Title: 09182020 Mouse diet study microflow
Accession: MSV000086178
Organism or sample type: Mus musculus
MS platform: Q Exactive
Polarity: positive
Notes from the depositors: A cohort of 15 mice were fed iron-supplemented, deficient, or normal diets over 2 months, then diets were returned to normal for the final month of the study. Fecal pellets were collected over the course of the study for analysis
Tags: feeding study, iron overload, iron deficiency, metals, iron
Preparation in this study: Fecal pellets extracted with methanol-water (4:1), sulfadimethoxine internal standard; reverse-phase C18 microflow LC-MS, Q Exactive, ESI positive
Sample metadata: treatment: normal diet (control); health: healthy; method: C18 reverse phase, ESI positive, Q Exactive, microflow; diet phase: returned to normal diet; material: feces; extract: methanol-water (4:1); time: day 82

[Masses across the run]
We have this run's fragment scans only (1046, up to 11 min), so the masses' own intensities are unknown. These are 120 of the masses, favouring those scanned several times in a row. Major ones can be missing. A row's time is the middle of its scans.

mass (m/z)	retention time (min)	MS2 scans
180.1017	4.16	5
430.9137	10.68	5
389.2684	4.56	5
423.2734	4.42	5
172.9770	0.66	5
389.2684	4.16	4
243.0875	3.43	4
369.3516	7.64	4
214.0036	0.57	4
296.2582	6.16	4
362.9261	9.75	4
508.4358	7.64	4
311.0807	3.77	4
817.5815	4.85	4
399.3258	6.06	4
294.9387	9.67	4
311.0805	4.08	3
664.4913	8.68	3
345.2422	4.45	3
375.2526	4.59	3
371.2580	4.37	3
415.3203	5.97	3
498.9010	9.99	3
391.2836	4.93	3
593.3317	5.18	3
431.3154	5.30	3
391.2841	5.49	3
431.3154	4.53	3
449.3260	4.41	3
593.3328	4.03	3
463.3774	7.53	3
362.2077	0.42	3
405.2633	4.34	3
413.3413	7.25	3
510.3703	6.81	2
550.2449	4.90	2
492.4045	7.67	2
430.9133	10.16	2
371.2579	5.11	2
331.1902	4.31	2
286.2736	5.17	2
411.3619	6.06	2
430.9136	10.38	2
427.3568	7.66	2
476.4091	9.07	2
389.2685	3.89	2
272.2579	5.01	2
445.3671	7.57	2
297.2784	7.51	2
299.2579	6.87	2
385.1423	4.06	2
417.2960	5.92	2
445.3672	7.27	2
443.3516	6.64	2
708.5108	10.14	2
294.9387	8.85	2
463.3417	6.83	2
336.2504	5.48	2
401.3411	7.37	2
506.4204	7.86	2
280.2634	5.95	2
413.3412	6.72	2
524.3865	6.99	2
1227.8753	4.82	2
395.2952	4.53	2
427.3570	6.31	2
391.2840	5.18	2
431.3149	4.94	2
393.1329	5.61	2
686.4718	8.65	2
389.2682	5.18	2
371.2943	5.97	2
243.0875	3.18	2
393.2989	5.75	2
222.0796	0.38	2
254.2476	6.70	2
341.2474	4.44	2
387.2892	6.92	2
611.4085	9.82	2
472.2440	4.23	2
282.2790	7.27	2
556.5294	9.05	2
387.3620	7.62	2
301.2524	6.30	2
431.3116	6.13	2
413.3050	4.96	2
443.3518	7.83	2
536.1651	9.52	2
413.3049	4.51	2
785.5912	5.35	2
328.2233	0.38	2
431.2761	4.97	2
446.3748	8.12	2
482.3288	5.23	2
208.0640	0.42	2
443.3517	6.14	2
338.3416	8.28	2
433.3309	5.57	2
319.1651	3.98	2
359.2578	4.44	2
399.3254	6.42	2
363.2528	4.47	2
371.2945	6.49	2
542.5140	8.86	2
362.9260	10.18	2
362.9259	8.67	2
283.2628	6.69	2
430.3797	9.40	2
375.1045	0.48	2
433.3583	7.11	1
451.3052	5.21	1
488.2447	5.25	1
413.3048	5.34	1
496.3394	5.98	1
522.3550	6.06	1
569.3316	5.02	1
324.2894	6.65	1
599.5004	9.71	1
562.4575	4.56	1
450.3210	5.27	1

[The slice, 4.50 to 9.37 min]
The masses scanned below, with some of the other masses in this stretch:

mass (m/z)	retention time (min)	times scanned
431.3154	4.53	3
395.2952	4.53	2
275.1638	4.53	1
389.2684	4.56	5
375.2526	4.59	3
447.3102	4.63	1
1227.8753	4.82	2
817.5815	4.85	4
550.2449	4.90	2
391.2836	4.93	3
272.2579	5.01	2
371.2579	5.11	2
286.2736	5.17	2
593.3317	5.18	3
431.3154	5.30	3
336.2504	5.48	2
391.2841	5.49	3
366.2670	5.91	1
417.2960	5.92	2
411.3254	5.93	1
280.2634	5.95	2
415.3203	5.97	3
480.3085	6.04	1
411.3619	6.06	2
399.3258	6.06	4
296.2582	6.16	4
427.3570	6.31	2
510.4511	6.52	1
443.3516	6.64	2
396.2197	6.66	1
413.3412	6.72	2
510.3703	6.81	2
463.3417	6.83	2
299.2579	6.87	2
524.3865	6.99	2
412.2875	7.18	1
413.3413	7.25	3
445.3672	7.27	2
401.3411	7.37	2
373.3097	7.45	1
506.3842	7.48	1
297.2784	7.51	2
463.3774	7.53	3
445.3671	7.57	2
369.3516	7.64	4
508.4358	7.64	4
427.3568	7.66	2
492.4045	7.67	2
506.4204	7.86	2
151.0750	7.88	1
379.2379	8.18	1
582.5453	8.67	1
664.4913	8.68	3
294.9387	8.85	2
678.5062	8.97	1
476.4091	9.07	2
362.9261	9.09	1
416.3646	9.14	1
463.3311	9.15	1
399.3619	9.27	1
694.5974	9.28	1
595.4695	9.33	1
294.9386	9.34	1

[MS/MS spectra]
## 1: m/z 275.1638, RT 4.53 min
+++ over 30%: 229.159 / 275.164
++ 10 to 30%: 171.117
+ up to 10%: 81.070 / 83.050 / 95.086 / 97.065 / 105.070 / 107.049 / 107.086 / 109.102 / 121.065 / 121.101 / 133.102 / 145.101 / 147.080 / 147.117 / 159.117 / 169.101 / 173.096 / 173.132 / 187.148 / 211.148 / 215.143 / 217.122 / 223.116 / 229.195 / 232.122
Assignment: The ion is C17H23O3+. Confidence 1.00.
Assigned peaks: 81.070 C6H9+; 83.050 C5H7O+; 95.086 C7H11+; 97.065 C6H9O+; 105.070 C8H9+; 107.049 C7H7O+; 107.086 C8H11+; 109.102 C8H13+; 121.065 C8H9O+; 133.102 C10H13+; 145.101 C11H13+; 147.080 C10H11O+; 147.117 C11H15+; 159.117 C12H15+; 169.101 C13H13+; 171.117 C13H15+; 173.096 C12H13O+; 173.132 C13H17+; 187.148 C14H19+; 211.148 C16H19+; 215.143 C15H19O+; 217.122 C14H17O2+; 229.159 C16H21O+; 275.164 C17H23O3+ (precursor)

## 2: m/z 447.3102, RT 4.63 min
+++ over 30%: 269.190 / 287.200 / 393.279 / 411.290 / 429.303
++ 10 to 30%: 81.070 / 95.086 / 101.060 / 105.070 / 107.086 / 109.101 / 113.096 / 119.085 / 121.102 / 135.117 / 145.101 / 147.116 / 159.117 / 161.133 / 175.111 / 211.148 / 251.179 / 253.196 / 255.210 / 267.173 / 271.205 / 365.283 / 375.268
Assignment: The ion is C27H43O5+. Confidence 0.99.
Assigned peaks: 81.070 C6H9+; 95.086 C7H11+; 101.060 C5H9O2+; 105.070 C8H9+; 107.086 C8H11+; 109.101 C8H13+; 113.096 C7H13O+; 119.085 C9H11+; 135.117 C10H15+; 145.101 C11H13+; 147.116 C11H15+; 159.117 C12H15+; 161.133 C12H17+; 211.148 C16H19+; 253.196 C19H25+; 269.190 C19H25O+; 287.200 C19H27O2+; 393.279 C27H37O2+; 411.290 C27H39O3+

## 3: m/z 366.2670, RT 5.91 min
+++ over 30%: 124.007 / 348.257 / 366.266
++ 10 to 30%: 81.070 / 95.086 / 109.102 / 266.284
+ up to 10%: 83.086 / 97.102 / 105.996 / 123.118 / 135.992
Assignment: Ion C18H40NO4S+, likely [M+H]+ of C18H39NO4S; structure open. Confidence 0.97.
Assigned peaks: 81.070 C6H9+; 83.086 C6H11+; 95.086 C7H11+; 97.102 C7H13+; 105.996 C2H4NO2S+; 109.102 C8H13+; 123.118 C9H15+; 124.007 C2H6NO3S+; 266.284 C18H36N+; 348.257 C18H38NO3S+; 366.266 C18H40NO4S+ (precursor)
Structure candidates for C18H39NO4S [M+H]+, most likely first: 2-amino-3-hydroxy-octadecane-1-sulfonate, CCCCCCCCCCCCCCCC(O)C(N)CS(=O)(=O)O: 49%; something else: 51%

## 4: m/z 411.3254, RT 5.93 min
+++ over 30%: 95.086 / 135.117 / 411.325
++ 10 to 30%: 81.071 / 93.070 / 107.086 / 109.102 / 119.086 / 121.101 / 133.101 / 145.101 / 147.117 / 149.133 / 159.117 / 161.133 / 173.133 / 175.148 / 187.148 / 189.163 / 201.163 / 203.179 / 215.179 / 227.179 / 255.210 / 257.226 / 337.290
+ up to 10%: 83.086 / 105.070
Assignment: The ion is C28H43O2+. Confidence 1.00.
Assigned peaks: 81.071 C6H9+; 83.086 C6H11+; 93.070 C7H9+; 95.086 C7H11+; 105.070 C8H9+; 107.086 C8H11+; 109.102 C8H13+; 119.086 C9H11+; 133.101 C10H13+; 135.117 C10H15+; 145.101 C11H13+; 147.117 C11H15+; 149.133 C11H17+; 159.117 C12H15+; 161.133 C12H17+; 173.133 C13H17+; 175.148 C13H19+; 187.148 C14H19+; 201.163 C15H21+; 203.179 C15H23+; 215.179 C16H23+; 227.179 C17H23+; 257.226 C19H29+; 337.290 C25H37+; 411.325 C28H43O2+ (precursor)

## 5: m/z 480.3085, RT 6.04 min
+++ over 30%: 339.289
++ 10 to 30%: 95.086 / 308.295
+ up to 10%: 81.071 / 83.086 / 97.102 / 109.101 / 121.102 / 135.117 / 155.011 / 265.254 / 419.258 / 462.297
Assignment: Fragments are those of a lysophosphatidylethanolamine. Mass fits LPE 18:1, C23H46NO7P, as [M+H]+.
Assigned peaks: 81.071 C6H9+; 83.086 C6H11+; 95.086 C7H11+; 97.102 C7H13+; 109.101 C8H13+; 155.011 C3H8O5P+; 308.295 C20H38NO+; 339.289 C21H39O3+

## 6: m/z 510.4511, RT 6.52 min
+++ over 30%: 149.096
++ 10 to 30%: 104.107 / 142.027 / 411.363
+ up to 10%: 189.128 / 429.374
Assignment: Precursor ion composition C31H60NO4+; no structure assigned.
Assigned peaks: 104.107 C5H14NO+; 142.027 C6H6O4+•; 149.096 C10H13O+; 411.363 C29H47O+

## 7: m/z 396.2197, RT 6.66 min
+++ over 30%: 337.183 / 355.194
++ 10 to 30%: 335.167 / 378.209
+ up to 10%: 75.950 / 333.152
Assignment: Level 4: C21H34NO4S+.
Assigned peaks: 333.152 C19H25O3S+; 335.167 C19H27O3S+; 337.183 C19H29O3S+; 355.194 C19H31O4S+; 378.209 C21H32NO3S+

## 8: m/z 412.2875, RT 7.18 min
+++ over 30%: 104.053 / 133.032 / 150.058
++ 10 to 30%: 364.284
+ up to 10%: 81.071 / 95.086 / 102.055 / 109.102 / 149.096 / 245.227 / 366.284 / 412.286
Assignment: [M+H]+ of FA 18:2 amide of methionine, C23H41NO3S; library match, given at the level the spectrum supports.
Assigned peaks: 81.071 C6H9+; 95.086 C7H11+; 102.055 C4H8NO2+; 104.053 C4H10NS+; 109.102 C8H13+; 133.032 C5H9O2S+; 150.058 C5H12NO2S+; 245.227 C18H29+; 364.284 C22H38NO3+; 412.286 C23H42NO3S+ (precursor)

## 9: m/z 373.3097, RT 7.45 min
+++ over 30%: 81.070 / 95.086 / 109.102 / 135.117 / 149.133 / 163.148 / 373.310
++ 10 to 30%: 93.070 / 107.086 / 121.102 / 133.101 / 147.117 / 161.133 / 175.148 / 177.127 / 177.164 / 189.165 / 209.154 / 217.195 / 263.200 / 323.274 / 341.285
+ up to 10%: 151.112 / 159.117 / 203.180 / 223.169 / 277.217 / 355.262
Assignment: The ion is C25H41O2+. Confidence 1.00.
Assigned peaks: 81.070 C6H9+; 93.070 C7H9+; 95.086 C7H11+; 107.086 C8H11+; 109.102 C8H13+; 133.101 C10H13+; 135.117 C10H15+; 147.117 C11H15+; 149.133 C11H17+; 151.112 C10H15O+; 159.117 C12H15+; 161.133 C12H17+; 163.148 C12H19+; 175.148 C13H19+; 177.127 C12H17O+; 177.164 C13H21+; 189.165 C14H21+; 203.180 C15H23+; 209.154 C13H21O2+; 217.195 C16H25+; 223.169 C14H23O2+; 263.200 C17H27O2+; 277.217 C18H29O2+; 323.274 C24H35+; 341.285 C24H37O+; 373.310 C25H41O2+ (precursor)
Structure candidates, most likely first: COC(=O)CCC(C)C1CCC2C3CCC4CC(O)CCC4(C)C3CCC12C as [M+H-H2O]+: 38%; COC(=O)CCC(C)C1CCC2C3CCC4CCCCC4(C)C3=CCC12C as [M+H]+: 7%; COC(=O)CCC(C)C1CCC2C3CCC4CCC(O)CC4(C)C3CCC12C as [M+H-H2O]+: 3%; CC(CCC(=O)OCO)C1CCC2C3CCC4CCCCC4(C)C3CCC12C as [M+H-H2O]+: 3%; COC(=O)CCC(C)C1CCC2C3CCC4(O)CCCCC4(C)C3CCC12C as [M+H-H2O]+: 3%; something else: 46%

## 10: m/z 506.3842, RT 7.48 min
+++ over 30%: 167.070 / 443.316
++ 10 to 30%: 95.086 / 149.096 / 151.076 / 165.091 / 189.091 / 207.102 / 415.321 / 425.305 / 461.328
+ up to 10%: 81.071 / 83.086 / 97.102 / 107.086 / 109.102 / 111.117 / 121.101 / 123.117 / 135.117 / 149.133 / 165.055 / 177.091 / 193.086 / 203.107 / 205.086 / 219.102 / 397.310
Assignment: Tentative composition C30H52NO5+. Confidence 0.78.
Assigned peaks: 81.071 C6H9+; 83.086 C6H11+; 95.086 C7H11+; 97.102 C7H13+; 107.086 C8H11+; 109.102 C8H13+; 111.117 C8H15+; 123.117 C9H15+; 135.117 C10H15+; 149.096 C10H13O+; 149.133 C11H17+; 151.076 C9H11O2+; 165.055 C9H9O3+; 165.091 C10H13O2+; 167.070 C9H11O3+; 177.091 C11H13O2+; 189.091 C12H13O2+; 193.086 C11H13O3+; 203.107 C13H15O2+; 205.086 C12H13O3+; 207.102 C12H15O3+; 219.102 C13H15O3+; 397.310 C27H41O2+; 415.321 C27H43O3+; 425.305 C28H41O3+; 443.316 C28H43O4+; 461.328 C28H45O5+

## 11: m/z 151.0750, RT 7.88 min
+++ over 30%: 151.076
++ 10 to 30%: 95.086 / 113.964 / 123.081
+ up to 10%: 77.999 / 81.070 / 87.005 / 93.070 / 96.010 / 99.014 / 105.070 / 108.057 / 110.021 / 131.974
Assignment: The ion is C9H11O2+. Confidence 1.00.
Assigned peaks: 93.070 C7H9+; 95.086 C7H11+; 105.070 C8H9+; 123.081 C8H11O+; 151.076 C9H11O2+ (precursor)

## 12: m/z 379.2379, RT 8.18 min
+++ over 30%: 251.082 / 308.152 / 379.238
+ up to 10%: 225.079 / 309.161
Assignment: Ion C24H31N2O2+, likely [M+H]+ of C24H30N2O2; structure open. Confidence 0.98.
Assigned peaks: 251.082 C15H11N2O2+; 308.152 C19H20N2O2+•; 309.161 C19H21N2O2+; 379.238 C24H31N2O2+ (precursor)
Structure candidates for C24H30N2O2 [M+H]+, most likely first: 1,4-bis(pentylamino)anthracene-9,10-dione, CCCCCNc1ccc(NCCCCC)c2c1C(=O)c1ccccc1C2=O: 51%; 1,4-bis(3-methylbutylamino)anthracene-9,10-dione, CC(C)CCNc1ccc(NCCC(C)C)c2c1C(=O)c1ccccc1C2=O: 10%; something else: 39%

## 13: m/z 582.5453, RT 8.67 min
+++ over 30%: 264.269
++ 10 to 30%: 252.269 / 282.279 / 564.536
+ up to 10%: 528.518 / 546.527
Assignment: Lipid Cer 36:1;O3 (C36H71NO4, [M+H]+); chains and positions are not fixed. Confidence 0.94.
Assigned peaks: 252.269 C17H34N+; 264.269 C18H34N+; 282.279 C18H36NO+; 564.536 C36H70NO3+

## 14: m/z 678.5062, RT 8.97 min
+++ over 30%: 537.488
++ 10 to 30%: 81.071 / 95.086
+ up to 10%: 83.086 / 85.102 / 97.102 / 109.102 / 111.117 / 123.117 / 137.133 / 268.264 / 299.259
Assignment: Fragments are those of a phosphatidylethanolamine. Mass fits PE 31:0, C36H72NO8P, as [M+H]+.
Assigned peaks: 81.071 C6H9+; 83.086 C6H11+; 85.102 C6H13+; 95.086 C7H11+; 97.102 C7H13+; 109.102 C8H13+; 123.117 C9H15+; 537.488 C34H65O4+

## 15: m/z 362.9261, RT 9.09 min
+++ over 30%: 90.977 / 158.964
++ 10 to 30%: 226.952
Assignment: Reads as salt cluster ion. Confidence 0.80.

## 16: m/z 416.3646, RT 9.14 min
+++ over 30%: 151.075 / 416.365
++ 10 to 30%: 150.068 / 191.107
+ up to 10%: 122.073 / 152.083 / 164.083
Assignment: Candidate ion formulas, none certain: C24H51NO2P+ 0.10.

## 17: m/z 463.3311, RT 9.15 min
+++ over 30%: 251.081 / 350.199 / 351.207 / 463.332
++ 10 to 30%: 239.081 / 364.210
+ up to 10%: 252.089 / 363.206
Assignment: Tentatively 1,4-bis(octylamino)anthracene-9,10-dione, CCCCCCCCNc1ccc(NCCCCCCCC)c2c1C(=O)c1ccccc1C2=O or a related isomer (C30H42N2O2, [M+H]+). Confidence 0.53. Likely class: Anthracenes.
Assigned peaks: 239.081 C14H11N2O2+; 251.081 C15H11N2O2+; 350.199 C22H26N2O2+•; 351.207 C22H27N2O2+; 463.332 C30H43N2O2+ (precursor)
Structure candidates for C30H42N2O2 [M+H]+, most likely first: 1,4-bis(octylamino)anthracene-9,10-dione, CCCCCCCCNc1ccc(NCCCCCCCC)c2c1C(=O)c1ccccc1C2=O: 26%; 1,4-bis(2-ethylhexylamino)anthracene-9,10-dione, CCCCC(CC)CNc1ccc(NCC(CC)CCCC)c2c1C(=O)c1ccccc1C2=O: 26%; something else: 48%

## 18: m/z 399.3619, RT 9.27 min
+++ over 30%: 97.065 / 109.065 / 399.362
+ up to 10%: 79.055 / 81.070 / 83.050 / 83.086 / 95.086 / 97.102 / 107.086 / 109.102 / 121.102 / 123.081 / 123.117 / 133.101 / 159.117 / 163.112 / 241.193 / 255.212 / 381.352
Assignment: Tentatively campest-4-en-3-one, CC(C)C(C)CCC(C)C1CCC2C3CCC4=CC(=O)CCC4(C)C3CCC12C (C28H46O, [M+H]+). Confidence 0.69. Likely class: Steroids and steroid derivatives.
Assigned peaks: 81.070 C6H9+; 83.050 C5H7O+; 95.086 C7H11+; 97.065 C6H9O+; 109.065 C7H9O+; 109.102 C8H13+; 123.081 C8H11O+; 133.101 C10H13+; 163.112 C11H15O+; 381.352 C28H45+; 399.362 C28H47O+ (precursor)
Structure candidates for C28H46O [M+H]+, most likely first: campest-4-en-3-one, CC(C)C(C)CCC(C)C1CCC2C3CCC4=CC(=O)CCC4(C)C3CCC12C: 69%; CCC(C)CCCC(C)C1CCC2C3CCC4=CC(=O)CCC4(C)C3CCC12C: 3%; something else: 28%

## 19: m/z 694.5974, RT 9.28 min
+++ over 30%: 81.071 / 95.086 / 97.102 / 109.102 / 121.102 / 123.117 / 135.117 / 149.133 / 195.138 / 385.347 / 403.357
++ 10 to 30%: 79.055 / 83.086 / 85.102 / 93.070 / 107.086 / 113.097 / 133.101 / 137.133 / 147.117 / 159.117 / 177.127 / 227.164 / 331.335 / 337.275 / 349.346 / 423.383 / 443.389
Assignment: Tentative composition C42H80NO6+.
Assigned peaks: 79.055 C6H7+; 81.071 C6H9+; 83.086 C6H11+; 85.102 C6H13+; 93.070 C7H9+; 95.086 C7H11+; 97.102 C7H13+; 107.086 C8H11+; 109.102 C8H13+; 113.097 C7H13O+; 123.117 C9H15+; 133.101 C10H13+; 135.117 C10H15+; 137.133 C10H17+; 147.117 C11H15+; 149.133 C11H17+; 159.117 C12H15+; 177.127 C12H17O+; 195.138 C12H19O2+; 227.164 C13H23O3+; 337.275 C21H37O3+; 349.346 C24H45O+; 403.357 C27H47O2+; 423.383 C27H51O3+

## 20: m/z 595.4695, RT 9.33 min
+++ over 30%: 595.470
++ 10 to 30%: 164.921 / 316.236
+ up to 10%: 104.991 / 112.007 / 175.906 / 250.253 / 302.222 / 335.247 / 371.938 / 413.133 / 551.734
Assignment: The ion is C37H64NaO4+. Another ion of the same compound would help confirm this.

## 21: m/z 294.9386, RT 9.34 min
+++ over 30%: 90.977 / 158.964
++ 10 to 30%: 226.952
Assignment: Reads as salt cluster ion. Confidence 0.80.

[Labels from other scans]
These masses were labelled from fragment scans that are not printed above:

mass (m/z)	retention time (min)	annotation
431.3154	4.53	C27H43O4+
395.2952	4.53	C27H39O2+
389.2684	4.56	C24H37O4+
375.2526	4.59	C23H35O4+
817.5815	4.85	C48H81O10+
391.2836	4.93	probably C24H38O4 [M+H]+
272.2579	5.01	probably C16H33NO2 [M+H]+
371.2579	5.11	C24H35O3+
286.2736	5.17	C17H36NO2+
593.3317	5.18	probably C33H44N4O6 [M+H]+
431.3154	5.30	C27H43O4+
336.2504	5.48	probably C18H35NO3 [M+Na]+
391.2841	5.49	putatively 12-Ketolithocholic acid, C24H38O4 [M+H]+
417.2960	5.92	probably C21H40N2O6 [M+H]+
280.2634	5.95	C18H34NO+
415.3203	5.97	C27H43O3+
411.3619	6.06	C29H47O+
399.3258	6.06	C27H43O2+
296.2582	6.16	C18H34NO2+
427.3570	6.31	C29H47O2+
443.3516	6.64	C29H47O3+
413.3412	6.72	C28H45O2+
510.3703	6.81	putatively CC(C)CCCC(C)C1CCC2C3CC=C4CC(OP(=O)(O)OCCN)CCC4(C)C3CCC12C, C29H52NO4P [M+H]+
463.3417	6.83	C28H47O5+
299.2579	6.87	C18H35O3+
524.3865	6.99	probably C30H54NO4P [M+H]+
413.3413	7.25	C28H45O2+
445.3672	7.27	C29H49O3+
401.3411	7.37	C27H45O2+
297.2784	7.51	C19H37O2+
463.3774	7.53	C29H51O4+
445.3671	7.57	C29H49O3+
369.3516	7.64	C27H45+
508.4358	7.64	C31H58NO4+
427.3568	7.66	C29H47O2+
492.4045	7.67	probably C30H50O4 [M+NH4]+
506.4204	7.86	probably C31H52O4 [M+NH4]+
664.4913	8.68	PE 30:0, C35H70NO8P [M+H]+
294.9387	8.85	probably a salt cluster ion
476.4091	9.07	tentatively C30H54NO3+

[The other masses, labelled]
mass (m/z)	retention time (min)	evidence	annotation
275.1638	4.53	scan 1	C17H23O3+
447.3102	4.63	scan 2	C27H43O5+
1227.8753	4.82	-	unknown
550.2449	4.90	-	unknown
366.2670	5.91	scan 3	probably C18H39NO4S [M+H]+
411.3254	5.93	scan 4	C28H43O2+
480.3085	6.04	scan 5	LPE 18:1, C23H46NO7P [M+H]+
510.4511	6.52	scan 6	C31H60NO4+
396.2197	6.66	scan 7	C21H34NO4S+
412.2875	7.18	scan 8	putatively FA 18:2 amide of methionine, C23H41NO3S [M+H]+
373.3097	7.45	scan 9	C25H41O2+
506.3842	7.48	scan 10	tentatively C30H52NO5+
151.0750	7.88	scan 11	C9H11O2+
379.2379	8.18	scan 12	probably C24H30N2O2 [M+H]+
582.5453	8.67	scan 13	Cer 36:1;O3, C36H71NO4 [M+H]+
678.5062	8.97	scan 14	PE 31:0, C36H72NO8P [M+H]+
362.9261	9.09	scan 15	probably a salt cluster ion
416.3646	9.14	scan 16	unknown
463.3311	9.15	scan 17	tentatively 1,4-bis(octylamino)anthracene-9,10-dione or an isomer, C30H42N2O2 [M+H]+, usually a lab contaminant
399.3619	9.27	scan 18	tentatively campest-4-en-3-one, C28H46O [M+H]+
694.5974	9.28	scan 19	tentatively C42H80NO6+
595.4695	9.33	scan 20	probably C37H64NaO4+
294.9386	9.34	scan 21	probably a salt cluster ion